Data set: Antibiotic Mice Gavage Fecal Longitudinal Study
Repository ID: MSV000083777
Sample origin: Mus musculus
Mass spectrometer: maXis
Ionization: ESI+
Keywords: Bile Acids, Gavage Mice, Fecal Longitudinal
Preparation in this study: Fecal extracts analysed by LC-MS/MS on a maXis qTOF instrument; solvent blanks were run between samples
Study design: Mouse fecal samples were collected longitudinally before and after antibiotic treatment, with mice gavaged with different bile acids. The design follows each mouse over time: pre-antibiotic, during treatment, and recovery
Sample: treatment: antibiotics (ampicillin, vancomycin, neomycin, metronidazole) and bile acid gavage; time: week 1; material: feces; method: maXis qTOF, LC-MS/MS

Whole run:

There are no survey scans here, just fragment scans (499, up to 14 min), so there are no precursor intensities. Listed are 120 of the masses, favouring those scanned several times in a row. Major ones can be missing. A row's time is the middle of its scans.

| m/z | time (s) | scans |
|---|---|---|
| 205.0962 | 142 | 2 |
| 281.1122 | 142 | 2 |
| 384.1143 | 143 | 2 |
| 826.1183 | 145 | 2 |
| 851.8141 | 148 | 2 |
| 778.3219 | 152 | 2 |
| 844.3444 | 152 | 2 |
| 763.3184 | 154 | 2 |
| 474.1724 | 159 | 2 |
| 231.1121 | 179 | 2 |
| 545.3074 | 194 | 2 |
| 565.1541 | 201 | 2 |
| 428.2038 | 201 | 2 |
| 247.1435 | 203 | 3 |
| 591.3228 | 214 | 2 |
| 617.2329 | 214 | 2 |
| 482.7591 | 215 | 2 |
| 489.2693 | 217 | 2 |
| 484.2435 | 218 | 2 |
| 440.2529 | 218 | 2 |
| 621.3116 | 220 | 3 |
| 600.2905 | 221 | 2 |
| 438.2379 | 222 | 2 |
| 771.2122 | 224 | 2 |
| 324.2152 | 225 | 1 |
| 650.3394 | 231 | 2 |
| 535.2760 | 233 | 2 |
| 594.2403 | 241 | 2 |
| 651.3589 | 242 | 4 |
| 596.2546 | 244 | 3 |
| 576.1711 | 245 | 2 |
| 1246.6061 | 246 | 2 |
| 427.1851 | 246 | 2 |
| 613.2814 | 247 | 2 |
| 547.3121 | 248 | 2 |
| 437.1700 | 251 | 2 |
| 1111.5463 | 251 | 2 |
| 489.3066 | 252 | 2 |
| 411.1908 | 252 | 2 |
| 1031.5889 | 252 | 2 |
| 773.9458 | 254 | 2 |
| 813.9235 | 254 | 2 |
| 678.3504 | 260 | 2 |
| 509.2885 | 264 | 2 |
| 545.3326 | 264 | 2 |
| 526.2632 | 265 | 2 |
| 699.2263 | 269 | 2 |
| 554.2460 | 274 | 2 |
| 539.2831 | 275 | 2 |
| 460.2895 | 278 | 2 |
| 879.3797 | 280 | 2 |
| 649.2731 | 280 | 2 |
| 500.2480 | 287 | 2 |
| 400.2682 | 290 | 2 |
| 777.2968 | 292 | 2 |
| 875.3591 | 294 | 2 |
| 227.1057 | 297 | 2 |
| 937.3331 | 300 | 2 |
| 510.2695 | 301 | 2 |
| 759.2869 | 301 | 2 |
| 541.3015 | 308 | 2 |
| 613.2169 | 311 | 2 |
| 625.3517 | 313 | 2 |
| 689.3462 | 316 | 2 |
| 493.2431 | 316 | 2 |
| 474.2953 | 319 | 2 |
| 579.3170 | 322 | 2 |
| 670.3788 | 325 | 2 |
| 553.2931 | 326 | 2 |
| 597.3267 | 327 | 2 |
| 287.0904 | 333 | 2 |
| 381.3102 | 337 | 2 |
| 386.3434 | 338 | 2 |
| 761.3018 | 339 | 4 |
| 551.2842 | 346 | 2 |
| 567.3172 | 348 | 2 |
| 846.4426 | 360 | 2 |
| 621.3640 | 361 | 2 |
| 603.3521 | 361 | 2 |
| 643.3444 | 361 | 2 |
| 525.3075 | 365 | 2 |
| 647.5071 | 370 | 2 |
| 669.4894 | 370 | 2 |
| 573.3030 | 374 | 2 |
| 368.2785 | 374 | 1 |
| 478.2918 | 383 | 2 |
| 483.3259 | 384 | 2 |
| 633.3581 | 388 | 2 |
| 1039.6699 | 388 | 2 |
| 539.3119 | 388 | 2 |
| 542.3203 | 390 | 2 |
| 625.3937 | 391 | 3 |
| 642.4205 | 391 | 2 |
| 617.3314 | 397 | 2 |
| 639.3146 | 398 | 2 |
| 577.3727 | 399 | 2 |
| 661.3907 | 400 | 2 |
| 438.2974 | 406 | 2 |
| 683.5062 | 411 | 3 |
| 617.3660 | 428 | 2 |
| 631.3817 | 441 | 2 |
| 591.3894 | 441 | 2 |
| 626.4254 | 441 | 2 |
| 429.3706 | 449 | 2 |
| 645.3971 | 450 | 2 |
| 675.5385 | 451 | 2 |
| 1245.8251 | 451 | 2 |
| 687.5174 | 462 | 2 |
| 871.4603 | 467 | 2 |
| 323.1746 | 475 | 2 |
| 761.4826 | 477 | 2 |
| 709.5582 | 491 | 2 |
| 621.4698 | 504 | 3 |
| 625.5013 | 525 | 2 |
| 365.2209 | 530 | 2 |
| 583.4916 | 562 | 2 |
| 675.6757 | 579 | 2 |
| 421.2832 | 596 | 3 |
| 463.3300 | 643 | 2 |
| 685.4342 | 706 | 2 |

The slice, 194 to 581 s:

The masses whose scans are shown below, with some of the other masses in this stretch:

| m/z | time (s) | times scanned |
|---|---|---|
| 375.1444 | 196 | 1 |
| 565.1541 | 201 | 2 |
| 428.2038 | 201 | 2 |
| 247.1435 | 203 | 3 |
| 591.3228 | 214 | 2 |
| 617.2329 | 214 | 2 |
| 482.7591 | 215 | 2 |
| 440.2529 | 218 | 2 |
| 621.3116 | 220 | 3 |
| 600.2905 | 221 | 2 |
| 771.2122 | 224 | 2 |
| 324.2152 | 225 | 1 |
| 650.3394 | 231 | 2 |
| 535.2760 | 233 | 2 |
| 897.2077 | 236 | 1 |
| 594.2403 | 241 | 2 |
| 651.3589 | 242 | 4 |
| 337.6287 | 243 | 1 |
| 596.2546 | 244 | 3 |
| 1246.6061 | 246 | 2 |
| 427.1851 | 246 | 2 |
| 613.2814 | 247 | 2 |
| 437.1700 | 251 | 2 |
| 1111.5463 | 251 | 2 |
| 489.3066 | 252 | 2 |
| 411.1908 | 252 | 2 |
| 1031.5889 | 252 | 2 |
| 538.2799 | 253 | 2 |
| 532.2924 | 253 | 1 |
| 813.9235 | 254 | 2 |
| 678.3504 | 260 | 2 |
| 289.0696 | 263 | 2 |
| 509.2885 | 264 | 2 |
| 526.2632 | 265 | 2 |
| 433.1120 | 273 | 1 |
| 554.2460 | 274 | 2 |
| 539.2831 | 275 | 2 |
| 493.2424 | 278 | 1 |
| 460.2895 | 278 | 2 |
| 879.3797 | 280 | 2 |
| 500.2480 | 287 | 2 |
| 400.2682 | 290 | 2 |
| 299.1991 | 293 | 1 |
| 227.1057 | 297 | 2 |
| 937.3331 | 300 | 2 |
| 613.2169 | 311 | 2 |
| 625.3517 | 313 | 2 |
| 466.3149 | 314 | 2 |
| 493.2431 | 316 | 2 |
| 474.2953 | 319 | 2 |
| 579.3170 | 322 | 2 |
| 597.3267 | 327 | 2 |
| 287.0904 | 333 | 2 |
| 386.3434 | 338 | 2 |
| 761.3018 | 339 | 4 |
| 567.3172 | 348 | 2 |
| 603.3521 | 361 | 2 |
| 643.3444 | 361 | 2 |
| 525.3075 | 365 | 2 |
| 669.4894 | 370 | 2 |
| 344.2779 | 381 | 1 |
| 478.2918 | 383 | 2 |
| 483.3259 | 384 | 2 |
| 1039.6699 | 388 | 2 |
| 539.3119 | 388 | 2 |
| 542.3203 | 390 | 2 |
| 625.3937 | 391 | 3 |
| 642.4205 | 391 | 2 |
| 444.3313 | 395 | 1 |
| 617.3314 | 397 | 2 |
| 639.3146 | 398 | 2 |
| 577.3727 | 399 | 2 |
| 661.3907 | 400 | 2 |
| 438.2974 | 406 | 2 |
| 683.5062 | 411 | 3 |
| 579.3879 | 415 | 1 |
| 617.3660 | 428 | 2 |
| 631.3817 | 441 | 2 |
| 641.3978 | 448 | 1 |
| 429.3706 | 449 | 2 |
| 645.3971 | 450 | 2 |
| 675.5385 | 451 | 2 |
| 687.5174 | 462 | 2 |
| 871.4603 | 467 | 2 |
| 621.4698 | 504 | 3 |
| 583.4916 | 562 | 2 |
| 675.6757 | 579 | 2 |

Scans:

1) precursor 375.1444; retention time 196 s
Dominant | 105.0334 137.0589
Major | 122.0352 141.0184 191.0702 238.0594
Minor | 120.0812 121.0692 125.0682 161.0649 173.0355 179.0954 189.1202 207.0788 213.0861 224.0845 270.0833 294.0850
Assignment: Small ions: 141.0184 C6H5O4+, 120.0812 C8H10N+.

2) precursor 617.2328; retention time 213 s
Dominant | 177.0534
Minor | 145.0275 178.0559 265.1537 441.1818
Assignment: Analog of Diferuloyl putrescine (COc1cc(C=CC(=O)NCCCCNC(=O)C=Cc2ccc(O)c(OC)c2)ccc1O); mass difference +176.0321, +C6H8O6. So [M+H]+ of C30H36N2O12. The formula is firmer than the structure.
Fragment ions: m/z 265.1537 C14H21N2O3+; m/z 177.0534 C10H9O3+; m/z 145.0275 C9H5O2+

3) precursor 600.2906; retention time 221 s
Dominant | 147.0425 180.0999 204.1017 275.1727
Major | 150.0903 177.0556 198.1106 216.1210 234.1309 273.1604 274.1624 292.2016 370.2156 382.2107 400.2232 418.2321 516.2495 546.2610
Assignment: Ion C31H42N3O9+, likely [M+H]+ of C31H41N3O9; structure open.
Candidates for C31H41N3O9 [M+H]+, with the chance of each: O=C(C=Cc1ccc(O)cc1)NCCCN(CCCCNCC(=O)C(O)C(O)C(O)CO)C(=O)C=Cc1ccc(O)cc1 (in silico): 0.14; other: 0.86
Fragment ions: m/z 546.2610 C31H36N3O6+ (3 H2O lost); m/z 516.2495 C30H34N3O5+; m/z 418.2321 C22H32N3O5+; m/z 382.2107 C22H28N3O3+; m/z 292.2016 C16H26N3O2+; m/z 204.1017 C12H14NO2+; m/z 150.0903 C9H12NO+; m/z 147.0425 C7H5N3O+•

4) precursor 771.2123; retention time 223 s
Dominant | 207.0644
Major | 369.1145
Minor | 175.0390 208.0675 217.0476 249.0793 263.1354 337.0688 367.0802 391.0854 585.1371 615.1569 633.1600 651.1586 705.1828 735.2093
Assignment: Composition C37H39O18+; not identified further.
Fragment ions: m/z 705.1828 C36H33O15+; m/z 633.1600 C33H29O13+; m/z 615.1569 C26H31O17+; m/z 391.0854 C15H19O12+; m/z 367.0802 C20H15O7+; m/z 337.0688 C19H13O6+; m/z 207.0644 C11H11O4+; m/z 175.0390 C10H7O3+

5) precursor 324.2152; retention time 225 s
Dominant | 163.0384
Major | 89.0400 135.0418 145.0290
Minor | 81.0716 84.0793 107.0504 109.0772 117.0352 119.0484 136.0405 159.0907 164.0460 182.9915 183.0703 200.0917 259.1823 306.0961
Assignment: Tentative composition C18H30NO4+.
Fragment ions: m/z 200.0917 C9H14NO4+; m/z 163.0384 C9H7O3+; m/z 145.0290 C9H5O2+; m/z 119.0484 C8H7O+

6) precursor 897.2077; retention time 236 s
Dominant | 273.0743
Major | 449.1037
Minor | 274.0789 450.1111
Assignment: Ion C42H41O22+, likely [2M+H]+ of C21H20O11; structure open. Another ion of the same compound would help confirm this.
Fragment ions: m/z 273.0743 C15H13O5+

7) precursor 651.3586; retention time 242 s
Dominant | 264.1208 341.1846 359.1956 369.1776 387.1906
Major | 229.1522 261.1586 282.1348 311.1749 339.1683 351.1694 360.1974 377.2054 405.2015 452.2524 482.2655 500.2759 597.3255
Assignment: Ion C32H51N4O10+, likely [M+H]+ of C32H50N4O10; structure open.
Candidates for C32H50N4O10 [M+H]+, with the chance of each: CC(C)CC(NC(=O)C(Cc1ccccc1)NCC(=O)C(O)C(O)C(O)CO)C(=O)NC(CC(C)C)C(=O)N1CCCC1C(=O)O (in silico): 0.18; other: 0.82
Fragment ions: m/z 597.3255 C32H45N4O7+ (3 H2O lost); m/z 482.2655 C29H38O6+•; m/z 405.2015 C21H29N2O6+; m/z 387.1906 C21H27N2O5+; m/z 377.2054 C20H29N2O5+; m/z 359.1956 C20H27N2O4+; m/z 351.1694 C21H23N2O3+; m/z 341.1846 C20H25N2O3+; m/z 339.1683 C20H23N2O3+; m/z 311.1749 C19H23N2O2+; m/z 282.1348 C17H18N2O2+•; m/z 261.1586 C15H21N2O2+

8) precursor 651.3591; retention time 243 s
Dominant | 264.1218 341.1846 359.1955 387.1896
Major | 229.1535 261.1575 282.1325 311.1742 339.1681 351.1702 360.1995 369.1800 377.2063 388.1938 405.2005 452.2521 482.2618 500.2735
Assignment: Ion C32H51N4O10+, likely [M+H]+ of C32H50N4O10; structure open. Class: Carboxylic acids and derivatives.
Candidates for C32H50N4O10 [M+H]+, with the chance of each: CC(C)CC(NC(=O)C(Cc1ccccc1)NCC(=O)C(O)C(O)C(O)CO)C(=O)NC(CC(C)C)C(=O)N1CCCC1C(=O)O (in silico): 0.18; other: 0.82
Fragment ions: m/z 500.2735 C27H38N3O6+; m/z 482.2618 C24H38N2O8+•; m/z 405.2005 C21H29N2O6+; m/z 387.1896 C21H27N2O5+; m/z 377.2063 C20H29N2O5+; m/z 369.1800 C21H25N2O4+; m/z 359.1955 C20H27N2O4+; m/z 351.1702 C21H23N2O3+; m/z 341.1846 C20H25N2O3+; m/z 339.1681 C20H23N2O3+; m/z 311.1742 C19H23N2O2+; m/z 282.1325 C14H20NO5+; m/z 264.1218 C14H18NO4+; m/z 229.1535 C11H21N2O3+

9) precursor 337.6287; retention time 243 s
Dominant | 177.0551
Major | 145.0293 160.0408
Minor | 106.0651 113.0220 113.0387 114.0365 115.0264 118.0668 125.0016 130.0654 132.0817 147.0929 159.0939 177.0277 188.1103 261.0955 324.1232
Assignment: Small ions: 130.0654 C9H8N+, 113.0387 C9H5+, 106.0651 C7H8N+.

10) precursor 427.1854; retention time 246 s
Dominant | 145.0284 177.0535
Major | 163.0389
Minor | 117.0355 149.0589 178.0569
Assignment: Ion C23H27N2O6+, likely [M+H]+ of C23H26N2O6; structure open.
Candidates for C23H26N2O6 [M+H]+, with the chance of each: COc1cc(C=CC(=O)NCCCCNC(=O)C=Cc2ccc(O)c(O)c2)ccc1O (in silico): 0.20; other: 0.80
Fragment ions: m/z 177.0535 C10H9O3+; m/z 163.0389 C9H7O3+; m/z 149.0589 C9H9O2+; m/z 145.0284 C9H5O2+

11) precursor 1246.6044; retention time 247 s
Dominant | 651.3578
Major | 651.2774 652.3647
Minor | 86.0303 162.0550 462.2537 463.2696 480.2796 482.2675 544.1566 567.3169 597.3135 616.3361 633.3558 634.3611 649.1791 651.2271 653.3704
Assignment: Tentative composition C56H96NO29+. Some main peaks are unassigned, so the spectrum may be mixed.

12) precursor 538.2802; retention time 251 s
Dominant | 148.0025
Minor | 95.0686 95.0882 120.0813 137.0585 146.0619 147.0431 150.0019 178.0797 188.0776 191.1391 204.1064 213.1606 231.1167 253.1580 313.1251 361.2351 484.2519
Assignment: Composition C26H45NNaO7S+; not identified further.
Fragment ions: m/z 313.1251 C13H22NaO7+; m/z 191.1391 C11H20NaO+; m/z 150.0019 C3H4NO6+; m/z 147.0431 C9H7O2+; m/z 137.0585 C8H9O2+; m/z 120.0813 C8H10N+

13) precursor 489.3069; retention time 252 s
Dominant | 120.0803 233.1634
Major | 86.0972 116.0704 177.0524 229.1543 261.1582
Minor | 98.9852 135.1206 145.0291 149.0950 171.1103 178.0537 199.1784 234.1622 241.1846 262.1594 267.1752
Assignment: Ion C26H41N4O5+, likely [M+H]+ of C26H40N4O5; structure open.
Fragment ions: m/z 261.1582 C15H21N2O2+; m/z 233.1634 C14H21N2O+; m/z 229.1543 C11H21N2O3+; m/z 177.0524 C8H7N3O2+•; m/z 149.0950 C10H13O+; m/z 120.0803 C8H10N+; m/z 116.0704 C5H10NO2+

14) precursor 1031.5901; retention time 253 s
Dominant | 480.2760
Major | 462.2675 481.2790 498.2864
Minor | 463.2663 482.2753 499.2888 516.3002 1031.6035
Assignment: Composition C52H91N2O14S2+; not identified further.

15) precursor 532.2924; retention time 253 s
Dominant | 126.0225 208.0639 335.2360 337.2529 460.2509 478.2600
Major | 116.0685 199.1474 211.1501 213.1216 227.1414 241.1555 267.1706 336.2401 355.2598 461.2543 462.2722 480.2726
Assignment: Ion C26H46NO8S+, likely [M+H]+ of C26H45NO8S; structure open. Class: Steroids and steroid derivatives.
Candidates for C26H45NO8S [M+H]+, with the chance of each: CC(CCC(=O)NCCS(=O)(=O)O)C1CCC2C3C(O)CC4C(O)C(O)CCC4(C)C3CC(O)C12C: 0.05; CC(CCC(=O)NCCS(=O)(=O)O)C1CCC2C3C(O)C(O)C4CC(O)CCC4(C)C3CC(O)C12C (in silico): 0.04; CC(CCC(=O)NCCS(=O)(=O)O)C1CCC2(O)C3C(O)CC4CC(O)CC(O)C4(C)C3CCC12C: 0.04; other: 0.87
Fragment ions: m/z 478.2600 C26H40NO5S+ (3 H2O lost); m/z 460.2509 C26H38NO4S+; m/z 337.2529 C24H33O+; m/z 335.2360 C24H31O+; m/z 227.1414 C16H19O+; m/z 211.1501 C13H23S+; m/z 208.0639 C7H14NO4S+; m/z 199.1474 C15H19+; m/z 126.0225 C2H8NO3S+

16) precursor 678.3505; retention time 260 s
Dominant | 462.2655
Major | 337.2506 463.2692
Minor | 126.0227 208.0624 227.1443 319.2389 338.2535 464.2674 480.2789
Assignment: Ion C32H56NO12S+, likely [M+H]+ of C32H55NO12S; structure open.
Candidates for C32H55NO12S [M+H]+, with the chance of each: CC(CCC(=O)NCCS(=O)(=O)O)C1CCC2C3C(O)CC4CC(OC5OC(CO)C(O)C(O)C5O)CCC4(C)C3CC(O)C12C: 0.43; other: 0.57
Fragment ions: m/z 337.2506 C24H33O+; m/z 208.0624 C7H14NO4S+

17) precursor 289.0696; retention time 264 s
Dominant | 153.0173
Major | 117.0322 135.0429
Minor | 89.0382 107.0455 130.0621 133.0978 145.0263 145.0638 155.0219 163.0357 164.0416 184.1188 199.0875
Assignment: Ion C15H13O6+, likely [M+H]+ of C15H12O6; structure open.
Fragment ions: m/z 153.0173 C7H5O4+; m/z 145.0638 C10H9O+; m/z 135.0429 C8H7O2+; m/z 117.0322 C8H5O+; m/z 89.0382 C7H5+

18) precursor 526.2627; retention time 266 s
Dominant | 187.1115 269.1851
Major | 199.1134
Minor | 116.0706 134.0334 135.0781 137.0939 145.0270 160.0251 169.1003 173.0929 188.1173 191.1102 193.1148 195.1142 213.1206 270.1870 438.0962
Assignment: Small ions: 169.1003 C13H13+, 116.0706 C5H10NO2+.

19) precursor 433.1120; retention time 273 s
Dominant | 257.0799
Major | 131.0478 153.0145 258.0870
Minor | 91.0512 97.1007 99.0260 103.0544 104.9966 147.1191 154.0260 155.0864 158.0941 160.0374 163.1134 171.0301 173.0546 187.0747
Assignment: Composition C21H21O10+; not identified further.
Fragment ions: m/z 258.0870 C15H14O4+•; m/z 257.0799 C15H13O4+; m/z 187.0747 C12H11O2+; m/z 154.0260 C7H6O4+•; m/z 131.0478 C9H7O+; m/z 103.0544 C8H7+; m/z 97.1007 C7H13+

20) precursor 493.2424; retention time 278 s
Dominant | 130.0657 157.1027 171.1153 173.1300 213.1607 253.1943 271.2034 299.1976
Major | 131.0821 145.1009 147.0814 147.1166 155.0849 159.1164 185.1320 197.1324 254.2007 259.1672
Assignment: Small ions: 159.1164 C12H15+, 155.0849 C12H11+, 147.1166 C11H15+, 145.1009 C11H13+.

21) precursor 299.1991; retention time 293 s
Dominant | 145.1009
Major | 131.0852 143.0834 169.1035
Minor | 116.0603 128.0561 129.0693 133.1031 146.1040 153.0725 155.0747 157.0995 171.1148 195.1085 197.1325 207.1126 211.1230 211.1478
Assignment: Composition C20H27O2+; not identified further.
Fragment ions: m/z 211.1478 C16H19+ (C4H8O2 lost); m/z 197.1325 C15H17+; m/z 145.1009 C11H13+; m/z 131.0852 C10H11+; m/z 129.0693 C10H9+

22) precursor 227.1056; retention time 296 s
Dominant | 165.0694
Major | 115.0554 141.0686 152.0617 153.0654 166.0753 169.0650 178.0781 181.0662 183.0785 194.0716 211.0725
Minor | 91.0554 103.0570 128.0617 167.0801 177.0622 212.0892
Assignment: Ion C15H15O2+, likely [M+H]+ of C15H14O2; structure open.
Candidates for C15H14O2 [M+H]+, with the chance of each: Pinosylvin methyl ether, COc1cc(O)cc(C=Cc2ccccc2)c1: 0.30; 2-methoxy-5-[(E)-2-phenylethenyl]phenol, COc1ccc(C=Cc2ccccc2)cc1O: 0.04; 5-methoxy-2-[(E)-2-phenylethenyl]phenol, COc1ccc(C=Cc2ccccc2)c(O)c1: 0.04; other: 0.62
Fragment ions: m/z 194.0716 C14H10O+•; m/z 178.0781 C14H10+•; m/z 169.0650 C12H9O+ (C3H6O lost); m/z 165.0694 C13H9+ (C2H6O2 lost); m/z 152.0617 C12H8+•; m/z 141.0686 C11H9+ (C4H6O2 lost); m/z 128.0617 C10H8+•

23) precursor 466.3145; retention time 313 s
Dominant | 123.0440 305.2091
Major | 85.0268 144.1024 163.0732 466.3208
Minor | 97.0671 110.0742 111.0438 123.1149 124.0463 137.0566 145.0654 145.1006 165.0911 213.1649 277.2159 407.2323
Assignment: Composition C26H44NO6+; not identified further.
Fragment ions: m/z 305.2091 C19H29O3+; m/z 277.2159 C18H29O2+; m/z 165.0911 C10H13O2+; m/z 145.1006 C11H13+; m/z 145.0654 C10H9O+; m/z 144.1024 C7H14NO2+; m/z 123.0440 C7H7O2+; m/z 111.0438 C6H7O2+

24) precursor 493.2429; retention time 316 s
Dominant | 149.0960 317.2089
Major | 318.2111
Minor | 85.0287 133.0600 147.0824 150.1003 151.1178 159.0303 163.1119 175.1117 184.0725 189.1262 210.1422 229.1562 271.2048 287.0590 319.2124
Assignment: Tentative composition C26H37O9+.
Fragment ions: m/z 317.2089 C20H29O3+; m/z 271.2048 C19H27O+; m/z 189.1262 C13H17O+; m/z 175.1117 C12H15O+; m/z 163.1119 C11H15O+; m/z 149.0960 C10H13O+; m/z 85.0287 C4H5O2+

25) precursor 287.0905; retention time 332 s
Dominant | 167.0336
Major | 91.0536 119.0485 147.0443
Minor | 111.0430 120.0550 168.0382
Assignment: Ion C16H15O5+, likely [M+H]+ of C16H14O5; structure open.
Fragment ions: m/z 167.0336 C8H7O4+; m/z 147.0443 C9H7O2+; m/z 119.0485 C8H7O+; m/z 111.0430 C6H7O2+; m/z 91.0536 C7H7+

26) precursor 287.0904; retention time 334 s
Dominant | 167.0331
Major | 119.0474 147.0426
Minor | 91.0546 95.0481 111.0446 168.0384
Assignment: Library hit: Sakuranetin; C16H14O5; [M+H]+; COc1cc(O)c2c(c1)OC(c1ccc(O)cc1)CC2=O.
Fragment ions: m/z 167.0331 C8H7O4+; m/z 111.0446 C6H7O2+; m/z 95.0481 C6H7O+ (piece *c1ccc(O)cc1); m/z 91.0546 C7H7+ benzyl/tropylium

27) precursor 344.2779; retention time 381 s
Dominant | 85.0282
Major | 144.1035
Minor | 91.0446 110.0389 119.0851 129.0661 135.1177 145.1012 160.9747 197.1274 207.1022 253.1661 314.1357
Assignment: Tentative composition C19H38NO4+. Class: Fatty Acyls.
Fragment ions: m/z 145.1012 C11H13+; m/z 119.0851 C9H11+; m/z 85.0282 C4H5O2+

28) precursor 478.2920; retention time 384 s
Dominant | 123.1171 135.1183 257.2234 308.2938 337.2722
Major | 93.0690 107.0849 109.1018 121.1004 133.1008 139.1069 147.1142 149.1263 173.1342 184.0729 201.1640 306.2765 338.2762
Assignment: Tentative composition C23H45NO7P+.
Fragment ions: m/z 337.2722 C21H37O3+; m/z 308.2938 C20H38NO+; m/z 201.1640 C15H21+; m/z 184.0729 C5H15NO4P+; m/z 133.1008 C10H13+; m/z 123.1171 C9H15+; m/z 121.1004 C9H13+; m/z 109.1018 C8H13+; m/z 107.0849 C8H11+; m/z 93.0690 C7H9+

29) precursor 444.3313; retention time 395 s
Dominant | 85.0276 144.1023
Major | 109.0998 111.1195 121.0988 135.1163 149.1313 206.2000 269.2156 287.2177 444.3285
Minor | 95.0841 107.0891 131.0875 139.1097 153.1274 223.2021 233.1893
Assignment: Fragments are those of a acylcarnitine. Mass fits CAR 17:1;O2, C24H45NO6, as [M+H]+.
Fragment ions: m/z 444.3285 C24H46NO6+ precursor; m/z 233.1893 C16H25O+; m/z 153.1274 C10H17O+; m/z 149.1313 C11H17+; m/z 144.1023 C7H14NO2+; m/z 135.1163 C10H15+; m/z 85.0276 C4H5O2+

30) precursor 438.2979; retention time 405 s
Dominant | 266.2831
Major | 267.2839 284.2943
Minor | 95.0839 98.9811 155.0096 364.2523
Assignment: Ion C21H45NO6P+, likely [M+H]+ of C21H44NO6P; structure open.
Fragment ions: m/z 284.2943 C18H38NO+; m/z 266.2831 C18H36N+; m/z 155.0096 C3H8O5P+

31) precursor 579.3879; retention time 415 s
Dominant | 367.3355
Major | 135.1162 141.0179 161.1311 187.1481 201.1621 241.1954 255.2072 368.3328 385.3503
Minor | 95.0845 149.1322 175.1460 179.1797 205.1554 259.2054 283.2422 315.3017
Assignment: Composition C33H55O8+; not identified further.
Fragment ions: m/z 367.3355 C27H43+; m/z 283.2422 C21H31+; m/z 259.2054 C18H27O+; m/z 241.1954 C18H25+; m/z 187.1481 C14H19+; m/z 179.1797 C13H23+; m/z 161.1311 C12H17+; m/z 149.1322 C11H17+; m/z 141.0179 C6H5O4+; m/z 135.1162 C10H15+; m/z 95.0845 C7H11+

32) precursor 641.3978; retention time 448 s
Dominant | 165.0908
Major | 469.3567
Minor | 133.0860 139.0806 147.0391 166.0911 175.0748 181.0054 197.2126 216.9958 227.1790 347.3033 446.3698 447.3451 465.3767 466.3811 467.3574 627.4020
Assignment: Small ions: 133.0860 C6H13O3+.

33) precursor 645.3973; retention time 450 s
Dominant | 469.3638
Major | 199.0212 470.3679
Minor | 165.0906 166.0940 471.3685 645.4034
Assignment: Ion C35H58NaO9+, likely [M+Na]+ of C35H58O9; structure open.
Fragment ions: m/z 469.3638 C29H50NaO3+; m/z 199.0212 C6H8NaO6+; m/z 165.0906 C10H13O2+

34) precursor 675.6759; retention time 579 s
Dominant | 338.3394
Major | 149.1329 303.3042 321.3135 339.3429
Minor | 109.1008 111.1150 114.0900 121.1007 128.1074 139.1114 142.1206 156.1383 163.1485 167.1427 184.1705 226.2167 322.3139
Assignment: Composition C44H87N2O2+; not identified further.
Fragment ions: m/z 338.3394 C22H44NO+; m/z 321.3135 C22H41O+; m/z 303.3042 C22H39+; m/z 226.2167 C14H28NO+; m/z 167.1427 C11H19O+; m/z 163.1485 C12H19+; m/z 156.1383 C9H18NO+; m/z 149.1329 C11H17+; m/z 139.1114 C9H15O+; m/z 128.1074 C7H14NO+; m/z 121.1007 C9H13+; m/z 114.0900 C6H12NO+; m/z 109.1008 C8H13+

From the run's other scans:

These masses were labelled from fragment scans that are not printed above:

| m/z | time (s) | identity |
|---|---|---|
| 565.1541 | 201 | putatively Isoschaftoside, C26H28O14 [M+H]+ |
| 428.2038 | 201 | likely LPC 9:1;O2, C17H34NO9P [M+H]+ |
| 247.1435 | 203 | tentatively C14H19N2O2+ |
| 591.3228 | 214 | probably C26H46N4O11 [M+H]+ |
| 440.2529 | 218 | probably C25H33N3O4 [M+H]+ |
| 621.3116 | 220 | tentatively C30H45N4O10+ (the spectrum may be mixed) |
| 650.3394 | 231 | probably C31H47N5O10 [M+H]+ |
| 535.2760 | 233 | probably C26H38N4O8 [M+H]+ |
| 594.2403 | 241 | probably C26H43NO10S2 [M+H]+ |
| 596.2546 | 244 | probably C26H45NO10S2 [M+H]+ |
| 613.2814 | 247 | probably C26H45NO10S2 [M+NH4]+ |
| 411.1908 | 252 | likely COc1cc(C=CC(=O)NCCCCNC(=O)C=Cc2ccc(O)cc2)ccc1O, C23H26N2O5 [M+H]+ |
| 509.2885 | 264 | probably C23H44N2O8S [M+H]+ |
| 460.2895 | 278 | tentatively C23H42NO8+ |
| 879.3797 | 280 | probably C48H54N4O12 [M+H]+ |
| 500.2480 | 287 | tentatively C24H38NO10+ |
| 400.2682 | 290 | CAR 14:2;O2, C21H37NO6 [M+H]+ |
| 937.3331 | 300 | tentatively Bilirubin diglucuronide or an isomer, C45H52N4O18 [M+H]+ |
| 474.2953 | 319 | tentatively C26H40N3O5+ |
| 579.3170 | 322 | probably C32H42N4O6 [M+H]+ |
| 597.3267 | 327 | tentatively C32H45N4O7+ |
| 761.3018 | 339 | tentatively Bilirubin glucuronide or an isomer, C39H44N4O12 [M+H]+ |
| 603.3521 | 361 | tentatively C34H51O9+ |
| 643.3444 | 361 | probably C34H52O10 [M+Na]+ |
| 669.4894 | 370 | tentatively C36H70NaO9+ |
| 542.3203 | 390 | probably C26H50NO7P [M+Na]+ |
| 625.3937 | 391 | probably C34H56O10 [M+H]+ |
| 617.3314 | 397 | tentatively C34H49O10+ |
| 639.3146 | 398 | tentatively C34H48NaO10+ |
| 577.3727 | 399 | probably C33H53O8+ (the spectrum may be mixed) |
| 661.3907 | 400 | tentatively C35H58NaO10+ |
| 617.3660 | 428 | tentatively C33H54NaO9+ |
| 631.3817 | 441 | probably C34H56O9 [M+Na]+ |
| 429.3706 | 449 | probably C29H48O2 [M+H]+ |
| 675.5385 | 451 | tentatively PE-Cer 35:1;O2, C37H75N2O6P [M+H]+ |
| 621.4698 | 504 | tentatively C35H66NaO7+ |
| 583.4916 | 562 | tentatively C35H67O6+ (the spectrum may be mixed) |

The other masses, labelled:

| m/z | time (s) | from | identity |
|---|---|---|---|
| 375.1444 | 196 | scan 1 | not assigned |
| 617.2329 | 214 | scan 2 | probably C30H36N2O12 [M+H]+ |
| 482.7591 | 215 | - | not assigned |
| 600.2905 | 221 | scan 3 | probably C31H41N3O9 [M+H]+ |
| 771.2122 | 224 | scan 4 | C37H39O18+ |
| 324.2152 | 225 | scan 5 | tentatively C18H30NO4+ |
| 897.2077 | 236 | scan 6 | probably C21H20O11 [2M+H]+ |
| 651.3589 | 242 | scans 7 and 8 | probably C32H50N4O10 [M+H]+ |
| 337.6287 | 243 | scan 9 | not assigned |
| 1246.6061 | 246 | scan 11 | tentatively C56H96NO29+ (the spectrum may be mixed) |
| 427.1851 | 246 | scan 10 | probably C23H26N2O6 [M+H]+ |
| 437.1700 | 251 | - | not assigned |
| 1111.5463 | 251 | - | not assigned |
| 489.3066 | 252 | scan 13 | probably C26H40N4O5 [M+H]+ |
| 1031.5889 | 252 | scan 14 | C52H91N2O14S2+ |
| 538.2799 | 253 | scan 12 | C26H45NNaO7S+ |
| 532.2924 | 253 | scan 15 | probably C26H45NO8S [M+H]+ |
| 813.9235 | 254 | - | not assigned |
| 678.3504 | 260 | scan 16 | probably C32H55NO12S [M+H]+ |
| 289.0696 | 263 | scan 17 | probably C15H12O6 [M+H]+ |
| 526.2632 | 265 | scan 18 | not assigned |
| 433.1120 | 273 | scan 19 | C21H21O10+ |
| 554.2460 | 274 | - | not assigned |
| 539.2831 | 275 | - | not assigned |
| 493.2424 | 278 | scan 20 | not assigned |
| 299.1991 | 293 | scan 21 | C20H27O2+ |
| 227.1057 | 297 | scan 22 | probably C15H14O2 [M+H]+ |
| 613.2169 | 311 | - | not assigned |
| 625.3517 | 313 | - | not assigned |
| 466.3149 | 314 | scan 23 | C26H44NO6+ |
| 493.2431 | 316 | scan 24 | tentatively C26H37O9+ |
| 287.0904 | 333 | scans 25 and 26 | putatively Sakuranetin, C16H14O5 [M+H]+ |
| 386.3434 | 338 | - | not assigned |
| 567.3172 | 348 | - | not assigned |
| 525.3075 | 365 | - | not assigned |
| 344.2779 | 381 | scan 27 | tentatively C19H38NO4+ |
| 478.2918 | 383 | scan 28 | tentatively C23H45NO7P+ |
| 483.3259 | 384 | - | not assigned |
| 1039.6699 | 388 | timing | probably [2M+H]+ of the molecule that gives 542.3203 (C26H50NO7P) |
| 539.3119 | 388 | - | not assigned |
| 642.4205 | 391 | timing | probably [M+NH4]+ of the molecule that gives 625.3937 (C34H56O10) |
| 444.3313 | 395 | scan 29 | CAR 17:1;O2, C24H45NO6 [M+H]+ |
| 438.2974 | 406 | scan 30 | probably C21H44NO6P [M+H]+ |
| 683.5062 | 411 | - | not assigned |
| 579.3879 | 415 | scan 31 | C33H55O8+ |
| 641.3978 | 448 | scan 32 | not assigned |
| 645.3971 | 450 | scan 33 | probably C35H58O9 [M+Na]+ |
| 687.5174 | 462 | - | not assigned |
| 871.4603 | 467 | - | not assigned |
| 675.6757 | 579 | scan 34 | C44H87N2O2+ |

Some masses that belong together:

- At 390 s, 2 masses probably come from one molecule, C26H50NO7P: 542.3203 [M+Na]+ and 1039.6699 [2M+H]+.
- At 391 s, 2 masses probably come from one molecule, C34H56O10: 625.3937 [M+H]+ and 642.4205 [M+NH4]+.